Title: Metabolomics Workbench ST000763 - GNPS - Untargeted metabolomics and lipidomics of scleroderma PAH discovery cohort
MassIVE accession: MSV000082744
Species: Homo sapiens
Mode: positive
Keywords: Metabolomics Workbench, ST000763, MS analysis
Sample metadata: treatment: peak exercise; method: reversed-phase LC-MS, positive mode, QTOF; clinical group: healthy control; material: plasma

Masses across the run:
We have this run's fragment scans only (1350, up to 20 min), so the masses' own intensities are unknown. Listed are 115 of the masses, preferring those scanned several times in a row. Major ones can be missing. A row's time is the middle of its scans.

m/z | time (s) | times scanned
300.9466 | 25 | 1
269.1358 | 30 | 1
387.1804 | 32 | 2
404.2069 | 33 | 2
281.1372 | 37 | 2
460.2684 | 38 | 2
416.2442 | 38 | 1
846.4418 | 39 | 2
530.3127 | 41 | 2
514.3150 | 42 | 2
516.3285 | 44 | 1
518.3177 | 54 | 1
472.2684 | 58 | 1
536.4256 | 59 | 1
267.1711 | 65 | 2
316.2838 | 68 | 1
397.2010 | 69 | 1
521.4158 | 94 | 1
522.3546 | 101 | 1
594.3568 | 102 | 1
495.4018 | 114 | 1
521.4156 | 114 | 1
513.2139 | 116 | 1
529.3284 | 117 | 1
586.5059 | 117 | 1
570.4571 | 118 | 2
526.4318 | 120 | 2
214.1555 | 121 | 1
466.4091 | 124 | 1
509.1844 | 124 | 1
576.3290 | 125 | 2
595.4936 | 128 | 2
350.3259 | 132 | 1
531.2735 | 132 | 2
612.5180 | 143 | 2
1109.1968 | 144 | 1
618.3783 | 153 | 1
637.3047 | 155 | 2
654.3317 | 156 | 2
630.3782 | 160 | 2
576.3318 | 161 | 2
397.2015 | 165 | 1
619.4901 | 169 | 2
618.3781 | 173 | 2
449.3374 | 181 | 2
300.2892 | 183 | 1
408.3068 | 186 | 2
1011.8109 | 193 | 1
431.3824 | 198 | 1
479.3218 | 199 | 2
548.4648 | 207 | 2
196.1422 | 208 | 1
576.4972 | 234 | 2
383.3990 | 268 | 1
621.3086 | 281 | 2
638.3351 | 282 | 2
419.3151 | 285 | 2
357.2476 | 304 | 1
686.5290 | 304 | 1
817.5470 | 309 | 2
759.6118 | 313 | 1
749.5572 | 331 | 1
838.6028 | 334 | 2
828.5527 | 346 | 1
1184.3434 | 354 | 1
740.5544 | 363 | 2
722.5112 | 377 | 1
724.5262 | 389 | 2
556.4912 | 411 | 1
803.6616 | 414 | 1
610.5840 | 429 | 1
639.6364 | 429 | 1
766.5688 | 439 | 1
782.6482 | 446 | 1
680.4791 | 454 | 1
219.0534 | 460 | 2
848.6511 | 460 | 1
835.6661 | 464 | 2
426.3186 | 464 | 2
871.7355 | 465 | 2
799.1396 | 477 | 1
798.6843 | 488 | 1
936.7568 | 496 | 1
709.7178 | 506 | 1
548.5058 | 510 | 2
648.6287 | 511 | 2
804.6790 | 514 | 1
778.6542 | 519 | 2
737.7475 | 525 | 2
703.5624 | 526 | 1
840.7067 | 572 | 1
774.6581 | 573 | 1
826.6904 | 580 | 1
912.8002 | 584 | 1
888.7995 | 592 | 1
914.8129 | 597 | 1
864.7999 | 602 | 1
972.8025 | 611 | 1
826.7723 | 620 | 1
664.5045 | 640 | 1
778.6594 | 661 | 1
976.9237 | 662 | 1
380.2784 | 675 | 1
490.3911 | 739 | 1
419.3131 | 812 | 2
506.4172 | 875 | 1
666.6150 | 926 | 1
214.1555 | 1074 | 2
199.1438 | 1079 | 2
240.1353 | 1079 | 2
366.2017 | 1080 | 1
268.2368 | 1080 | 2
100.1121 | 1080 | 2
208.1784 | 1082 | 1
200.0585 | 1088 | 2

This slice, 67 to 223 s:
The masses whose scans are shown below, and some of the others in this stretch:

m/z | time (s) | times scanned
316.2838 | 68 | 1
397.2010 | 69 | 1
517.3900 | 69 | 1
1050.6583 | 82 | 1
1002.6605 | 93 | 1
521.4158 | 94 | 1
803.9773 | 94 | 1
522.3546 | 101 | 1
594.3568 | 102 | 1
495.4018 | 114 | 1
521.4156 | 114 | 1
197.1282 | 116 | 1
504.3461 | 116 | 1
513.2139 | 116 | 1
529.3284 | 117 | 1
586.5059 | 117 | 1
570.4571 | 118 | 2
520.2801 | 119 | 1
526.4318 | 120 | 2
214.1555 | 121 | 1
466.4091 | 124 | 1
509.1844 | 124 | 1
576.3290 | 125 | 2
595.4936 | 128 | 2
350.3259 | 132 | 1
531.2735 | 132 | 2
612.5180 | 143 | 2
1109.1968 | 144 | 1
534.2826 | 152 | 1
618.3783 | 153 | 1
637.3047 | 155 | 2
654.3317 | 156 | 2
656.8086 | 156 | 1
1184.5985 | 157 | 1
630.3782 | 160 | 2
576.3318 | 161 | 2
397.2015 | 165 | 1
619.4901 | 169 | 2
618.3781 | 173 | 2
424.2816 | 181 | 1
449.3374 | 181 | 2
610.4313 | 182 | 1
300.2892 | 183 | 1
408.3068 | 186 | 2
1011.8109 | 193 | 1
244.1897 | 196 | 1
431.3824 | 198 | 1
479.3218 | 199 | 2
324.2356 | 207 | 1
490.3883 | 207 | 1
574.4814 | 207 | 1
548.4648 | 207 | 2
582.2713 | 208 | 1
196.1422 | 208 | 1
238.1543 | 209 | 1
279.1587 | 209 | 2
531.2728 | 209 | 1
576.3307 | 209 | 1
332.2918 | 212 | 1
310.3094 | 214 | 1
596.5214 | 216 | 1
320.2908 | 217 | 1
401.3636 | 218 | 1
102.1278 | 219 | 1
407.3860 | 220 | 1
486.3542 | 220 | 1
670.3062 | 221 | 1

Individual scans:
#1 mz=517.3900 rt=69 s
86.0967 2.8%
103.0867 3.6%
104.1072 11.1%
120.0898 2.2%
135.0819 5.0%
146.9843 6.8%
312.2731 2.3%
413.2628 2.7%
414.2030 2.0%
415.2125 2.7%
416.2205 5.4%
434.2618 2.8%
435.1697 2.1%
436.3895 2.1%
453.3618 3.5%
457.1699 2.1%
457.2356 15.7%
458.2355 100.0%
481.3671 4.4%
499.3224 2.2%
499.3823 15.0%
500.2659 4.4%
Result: Neutral losses: H2O to 499.3823. By mass alone: 104.1072 C5H14NO+.

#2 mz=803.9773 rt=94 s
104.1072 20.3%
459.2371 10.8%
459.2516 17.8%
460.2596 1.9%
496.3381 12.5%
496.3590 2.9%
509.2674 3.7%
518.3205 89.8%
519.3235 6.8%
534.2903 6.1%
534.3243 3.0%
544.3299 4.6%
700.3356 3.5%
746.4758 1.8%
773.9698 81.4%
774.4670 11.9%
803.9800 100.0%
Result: Neutral losses: CH2O to 773.9698. By mass alone: 104.1072 C5H14NO+. Possible markers: 104.1072 (choline).

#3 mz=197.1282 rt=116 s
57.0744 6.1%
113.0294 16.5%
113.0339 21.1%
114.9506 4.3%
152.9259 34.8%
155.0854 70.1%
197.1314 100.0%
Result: By mass alone: 113.0339 C4H5N2O2+.

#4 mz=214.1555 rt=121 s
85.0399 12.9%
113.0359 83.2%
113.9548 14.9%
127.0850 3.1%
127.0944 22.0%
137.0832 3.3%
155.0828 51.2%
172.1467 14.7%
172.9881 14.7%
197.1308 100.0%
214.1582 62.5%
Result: Neutral losses: C3H9N to 155.0828. By mass alone: 85.0399 C3H5N2O+.

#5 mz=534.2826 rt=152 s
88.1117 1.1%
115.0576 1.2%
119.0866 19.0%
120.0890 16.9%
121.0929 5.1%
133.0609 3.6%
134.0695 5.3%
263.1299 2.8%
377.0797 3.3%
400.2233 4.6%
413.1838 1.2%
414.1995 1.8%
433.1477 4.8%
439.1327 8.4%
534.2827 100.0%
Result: By mass alone: 119.0866 C9H11+, 88.1117 C5H14N+.

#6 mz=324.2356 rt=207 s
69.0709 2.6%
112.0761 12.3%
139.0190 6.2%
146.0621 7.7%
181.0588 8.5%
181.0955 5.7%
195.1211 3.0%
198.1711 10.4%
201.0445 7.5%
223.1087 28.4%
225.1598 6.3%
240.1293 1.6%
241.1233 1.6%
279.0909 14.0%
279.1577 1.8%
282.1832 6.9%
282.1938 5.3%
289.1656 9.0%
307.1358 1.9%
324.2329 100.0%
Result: By mass alone: 112.0761 C6H10NO+, 69.0709 C5H9+.

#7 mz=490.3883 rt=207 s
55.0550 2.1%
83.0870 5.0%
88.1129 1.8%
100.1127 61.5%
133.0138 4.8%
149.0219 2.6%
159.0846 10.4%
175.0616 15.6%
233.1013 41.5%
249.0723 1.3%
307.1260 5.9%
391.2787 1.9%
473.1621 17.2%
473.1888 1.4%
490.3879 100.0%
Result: Tentative composition C30H52NO4+.

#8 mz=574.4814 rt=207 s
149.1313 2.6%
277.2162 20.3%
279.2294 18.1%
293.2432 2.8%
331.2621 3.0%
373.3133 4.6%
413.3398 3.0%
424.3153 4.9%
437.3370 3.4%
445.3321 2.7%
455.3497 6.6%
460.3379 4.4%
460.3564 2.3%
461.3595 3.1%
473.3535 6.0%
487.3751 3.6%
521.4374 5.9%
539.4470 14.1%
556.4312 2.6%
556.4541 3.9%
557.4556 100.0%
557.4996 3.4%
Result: Ion formula C36H64NO4+; adduct and structure open. This scan alone may not settle the call.
Ranked candidates for C36H60O4 [M+NH4]+: CCC=CCC=CCC=CCCCCCCCC(=O)OOC(=O)CCCCCCCC=CCC=CCCCCC: 6% | CCC=CCC=CCC=CCCCCCCCC(=O)OC(CCCCCCC=CCC=CCCCCC)C(=O)O: 4% | C=CCCCCC1C=CC(CCCCCCCC(=O)O)C(C=CCCCCCCCC(=O)O)C1CCCCC=C: 3% | not listed: 87%
Fragment ions: 557.4556 C36H61O4+ (loss of NH3) | 539.4470 C36H59O3+ (loss of H2O + NH3) | 521.4374 C36H57O2+ (loss of 2 H2O + NH3) | 277.2162 C18H29O2+

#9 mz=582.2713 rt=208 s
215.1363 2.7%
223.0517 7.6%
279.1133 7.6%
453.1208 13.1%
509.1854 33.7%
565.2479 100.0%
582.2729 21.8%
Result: Tentative composition C29H46NO7P2+.
Fragment ions: 582.2729 C29H46NO7P2+ (precursor) | 565.2479 C29H43O7P2+ (loss of NH3) | 509.1854 C25H35O7P2+ (loss of C4H11N) | 453.1208 C21H27O7P2+ | 223.0517 C11H12O3P+

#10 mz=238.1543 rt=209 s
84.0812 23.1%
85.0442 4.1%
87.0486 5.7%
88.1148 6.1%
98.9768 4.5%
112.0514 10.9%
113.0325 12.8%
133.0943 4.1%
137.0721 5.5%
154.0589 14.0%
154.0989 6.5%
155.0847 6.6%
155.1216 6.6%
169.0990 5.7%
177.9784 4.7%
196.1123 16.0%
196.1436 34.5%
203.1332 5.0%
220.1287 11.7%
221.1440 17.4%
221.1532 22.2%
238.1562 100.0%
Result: Tentative composition C12H20N3O2+.

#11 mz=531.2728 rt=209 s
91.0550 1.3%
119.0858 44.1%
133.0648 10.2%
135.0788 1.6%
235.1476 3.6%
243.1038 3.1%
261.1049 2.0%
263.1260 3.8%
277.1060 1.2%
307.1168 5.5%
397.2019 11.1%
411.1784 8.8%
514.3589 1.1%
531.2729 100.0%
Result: Tentative composition C33H39O6+. This ion alone may not settle the call.
Fragment ions: 531.2729 C33H39O6+ (precursor) | 411.1784 C24H27O6+ | 397.2019 C24H29O5+ | 307.1168 C16H19O6+ | 235.1476 C18H19+ | 133.0648 C9H9O+ | 119.0858 C9H11+

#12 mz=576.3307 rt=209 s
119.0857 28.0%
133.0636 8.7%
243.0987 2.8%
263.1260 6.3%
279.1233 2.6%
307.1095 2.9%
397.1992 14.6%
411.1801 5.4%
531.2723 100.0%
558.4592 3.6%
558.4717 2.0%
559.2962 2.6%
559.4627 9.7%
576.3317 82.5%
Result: Neutral losses: C2H7N to 531.2723. By mass alone: 119.0857 C9H11+.

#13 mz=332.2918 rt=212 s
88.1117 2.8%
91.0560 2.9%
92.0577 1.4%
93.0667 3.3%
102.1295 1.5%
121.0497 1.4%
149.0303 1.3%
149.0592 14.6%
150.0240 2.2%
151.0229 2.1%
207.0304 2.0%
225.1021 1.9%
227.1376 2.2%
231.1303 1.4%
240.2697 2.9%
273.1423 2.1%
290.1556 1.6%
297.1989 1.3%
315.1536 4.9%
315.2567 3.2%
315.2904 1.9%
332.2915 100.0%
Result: Tentative composition C20H39NNaO+. This ion alone may not settle the call.

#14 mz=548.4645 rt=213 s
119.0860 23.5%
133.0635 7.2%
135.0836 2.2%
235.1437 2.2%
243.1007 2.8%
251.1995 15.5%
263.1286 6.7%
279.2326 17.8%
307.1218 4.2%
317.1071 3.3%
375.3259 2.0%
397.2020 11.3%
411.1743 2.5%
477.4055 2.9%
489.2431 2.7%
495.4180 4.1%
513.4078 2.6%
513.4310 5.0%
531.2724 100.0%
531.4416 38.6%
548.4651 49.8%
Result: Neutral losses: NH3 to 531.4416. By mass alone: 119.0860 C9H11+.

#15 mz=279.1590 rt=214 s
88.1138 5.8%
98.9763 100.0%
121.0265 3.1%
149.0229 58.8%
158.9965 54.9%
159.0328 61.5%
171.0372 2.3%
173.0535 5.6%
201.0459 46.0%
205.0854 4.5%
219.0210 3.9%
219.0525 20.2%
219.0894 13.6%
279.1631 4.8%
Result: Probably not a sample metabolite as such: calcium adduct ion, CaC10H27N2O4+.

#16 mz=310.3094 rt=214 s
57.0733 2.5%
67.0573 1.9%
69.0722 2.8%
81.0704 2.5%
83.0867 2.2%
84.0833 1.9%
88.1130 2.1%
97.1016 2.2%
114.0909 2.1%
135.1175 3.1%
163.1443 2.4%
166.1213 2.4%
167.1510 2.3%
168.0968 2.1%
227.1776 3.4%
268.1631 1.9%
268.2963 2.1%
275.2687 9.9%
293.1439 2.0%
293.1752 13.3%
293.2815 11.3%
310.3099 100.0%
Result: Tentative composition C20H40NO+.

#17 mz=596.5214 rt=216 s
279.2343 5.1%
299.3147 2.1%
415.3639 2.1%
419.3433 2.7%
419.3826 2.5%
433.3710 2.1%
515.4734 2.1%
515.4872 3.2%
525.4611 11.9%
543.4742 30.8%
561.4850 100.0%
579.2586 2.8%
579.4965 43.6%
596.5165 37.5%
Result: Neutral losses: NH3 to 579.4965, H2O + NH3 to 561.4850.

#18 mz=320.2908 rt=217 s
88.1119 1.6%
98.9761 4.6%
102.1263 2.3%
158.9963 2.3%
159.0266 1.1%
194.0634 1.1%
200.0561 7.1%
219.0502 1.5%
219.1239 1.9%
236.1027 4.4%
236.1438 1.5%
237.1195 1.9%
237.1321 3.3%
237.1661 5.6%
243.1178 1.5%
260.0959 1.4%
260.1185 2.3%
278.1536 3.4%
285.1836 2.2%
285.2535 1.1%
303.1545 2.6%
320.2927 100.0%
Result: Neutral losses: H2O + NH3 to 285.2535. By mass alone: 88.1119 C5H14N+.

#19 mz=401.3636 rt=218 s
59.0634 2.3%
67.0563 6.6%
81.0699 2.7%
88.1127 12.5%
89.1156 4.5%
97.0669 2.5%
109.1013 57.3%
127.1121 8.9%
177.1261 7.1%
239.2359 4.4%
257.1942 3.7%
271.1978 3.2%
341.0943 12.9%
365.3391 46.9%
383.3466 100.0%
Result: By mass alone: 127.1121 C8H15O+, 109.1013 C8H13+, 88.1127 C5H14N+.

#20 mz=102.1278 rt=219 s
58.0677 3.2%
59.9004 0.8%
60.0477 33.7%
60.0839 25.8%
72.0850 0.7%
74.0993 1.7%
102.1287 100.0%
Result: Tentative composition C6H16N+.

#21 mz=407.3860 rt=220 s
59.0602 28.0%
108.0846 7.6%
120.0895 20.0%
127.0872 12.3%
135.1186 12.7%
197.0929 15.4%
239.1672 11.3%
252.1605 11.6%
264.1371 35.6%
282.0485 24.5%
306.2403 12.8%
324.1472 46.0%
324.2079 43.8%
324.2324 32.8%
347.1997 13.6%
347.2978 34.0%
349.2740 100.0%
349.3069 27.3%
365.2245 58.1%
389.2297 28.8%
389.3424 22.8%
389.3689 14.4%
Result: By mass alone: 127.0872 C6H11N2O+, 59.0602 C2H7N2+.

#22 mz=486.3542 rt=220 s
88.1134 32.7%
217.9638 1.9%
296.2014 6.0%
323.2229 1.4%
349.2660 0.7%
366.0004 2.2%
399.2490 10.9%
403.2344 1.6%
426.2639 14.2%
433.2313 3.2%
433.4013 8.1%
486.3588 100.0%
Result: Tentative composition C28H49NNaO4+. This ion alone may not settle the call.

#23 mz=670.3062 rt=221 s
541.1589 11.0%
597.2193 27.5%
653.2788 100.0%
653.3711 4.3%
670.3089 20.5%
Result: Candidate ion formulas, none certain: C32H48NO14+, score 0.78. If right, neutral C32H44O14, [M+NH4]+. If C32H48NO14+: assigned product ions: 653.2788 C32H45O14+, 597.2193 C28H37O14+, 541.1589 C24H29O14+. Neutral losses: NH3 to 653.2788.

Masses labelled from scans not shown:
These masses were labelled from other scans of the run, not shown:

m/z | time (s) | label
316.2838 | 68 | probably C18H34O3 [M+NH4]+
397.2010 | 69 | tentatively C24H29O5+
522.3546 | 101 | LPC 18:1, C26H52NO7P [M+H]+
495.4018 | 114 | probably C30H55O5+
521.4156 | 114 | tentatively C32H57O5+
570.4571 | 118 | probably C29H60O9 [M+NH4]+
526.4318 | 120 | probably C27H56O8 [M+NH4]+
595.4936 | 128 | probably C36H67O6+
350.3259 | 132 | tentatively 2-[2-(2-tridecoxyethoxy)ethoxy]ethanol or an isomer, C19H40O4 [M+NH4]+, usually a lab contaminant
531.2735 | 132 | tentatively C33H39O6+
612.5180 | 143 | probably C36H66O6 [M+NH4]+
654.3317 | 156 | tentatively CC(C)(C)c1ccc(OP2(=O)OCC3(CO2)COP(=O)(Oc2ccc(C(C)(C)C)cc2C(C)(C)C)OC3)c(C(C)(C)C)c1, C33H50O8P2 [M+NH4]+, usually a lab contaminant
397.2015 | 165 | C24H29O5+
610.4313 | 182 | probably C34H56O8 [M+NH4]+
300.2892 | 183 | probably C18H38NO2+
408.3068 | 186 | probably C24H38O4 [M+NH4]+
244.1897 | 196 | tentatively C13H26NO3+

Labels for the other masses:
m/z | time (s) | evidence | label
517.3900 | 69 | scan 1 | unknown
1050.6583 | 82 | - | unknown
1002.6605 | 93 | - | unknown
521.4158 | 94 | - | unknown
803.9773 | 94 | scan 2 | unknown
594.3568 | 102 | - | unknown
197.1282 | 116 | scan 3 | unknown
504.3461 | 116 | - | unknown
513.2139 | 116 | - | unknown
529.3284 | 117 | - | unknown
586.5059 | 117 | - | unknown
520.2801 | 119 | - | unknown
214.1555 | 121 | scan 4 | unknown
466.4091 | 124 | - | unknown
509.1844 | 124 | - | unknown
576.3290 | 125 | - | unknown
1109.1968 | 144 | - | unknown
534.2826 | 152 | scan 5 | unknown
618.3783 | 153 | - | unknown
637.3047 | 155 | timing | probably [M+H]+ of the molecule that gives 654.3317 (C33H50O8P2), usually a lab contaminant
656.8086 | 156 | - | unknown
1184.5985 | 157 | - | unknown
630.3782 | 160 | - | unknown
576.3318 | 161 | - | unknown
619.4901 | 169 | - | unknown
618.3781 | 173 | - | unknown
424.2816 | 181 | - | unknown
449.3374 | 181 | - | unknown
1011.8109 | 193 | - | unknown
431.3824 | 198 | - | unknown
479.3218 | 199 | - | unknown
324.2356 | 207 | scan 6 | unknown
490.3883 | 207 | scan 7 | tentatively C30H52NO4+
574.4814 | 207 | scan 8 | probably C36H64NO4+
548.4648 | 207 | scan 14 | unknown
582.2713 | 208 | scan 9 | tentatively C29H46NO7P2+
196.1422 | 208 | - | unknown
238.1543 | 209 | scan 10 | tentatively C12H20N3O2+
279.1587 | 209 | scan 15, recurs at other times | probably a calcium adduct ion (perhaps background, or a peak's tail)
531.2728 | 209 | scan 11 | tentatively C33H39O6+
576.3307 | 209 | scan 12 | unknown
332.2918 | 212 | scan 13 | tentatively C20H39NNaO+
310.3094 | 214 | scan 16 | tentatively C20H40NO+
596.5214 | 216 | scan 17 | unknown
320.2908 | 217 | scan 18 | unknown
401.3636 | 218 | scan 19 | unknown
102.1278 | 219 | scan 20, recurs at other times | tentatively C6H16N+ (perhaps background, or a peak's tail)
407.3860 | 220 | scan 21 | unknown
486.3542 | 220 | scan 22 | tentatively C28H49NNaO4+
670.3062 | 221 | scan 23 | unknown

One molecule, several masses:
- At 156 s, 2 masses probably come from one molecule, tentatively CC(C)(C)c1ccc(OP2(=O)OCC3(CO2)COP(=O)(Oc2ccc(C(C)(C)C)cc2C(C)(C)C)OC3)c(C(C)(C)C)c1 (C33H50O8P2), usually a lab contaminant: 654.3317 [M+NH4]+ and 637.3047 [M+H]+.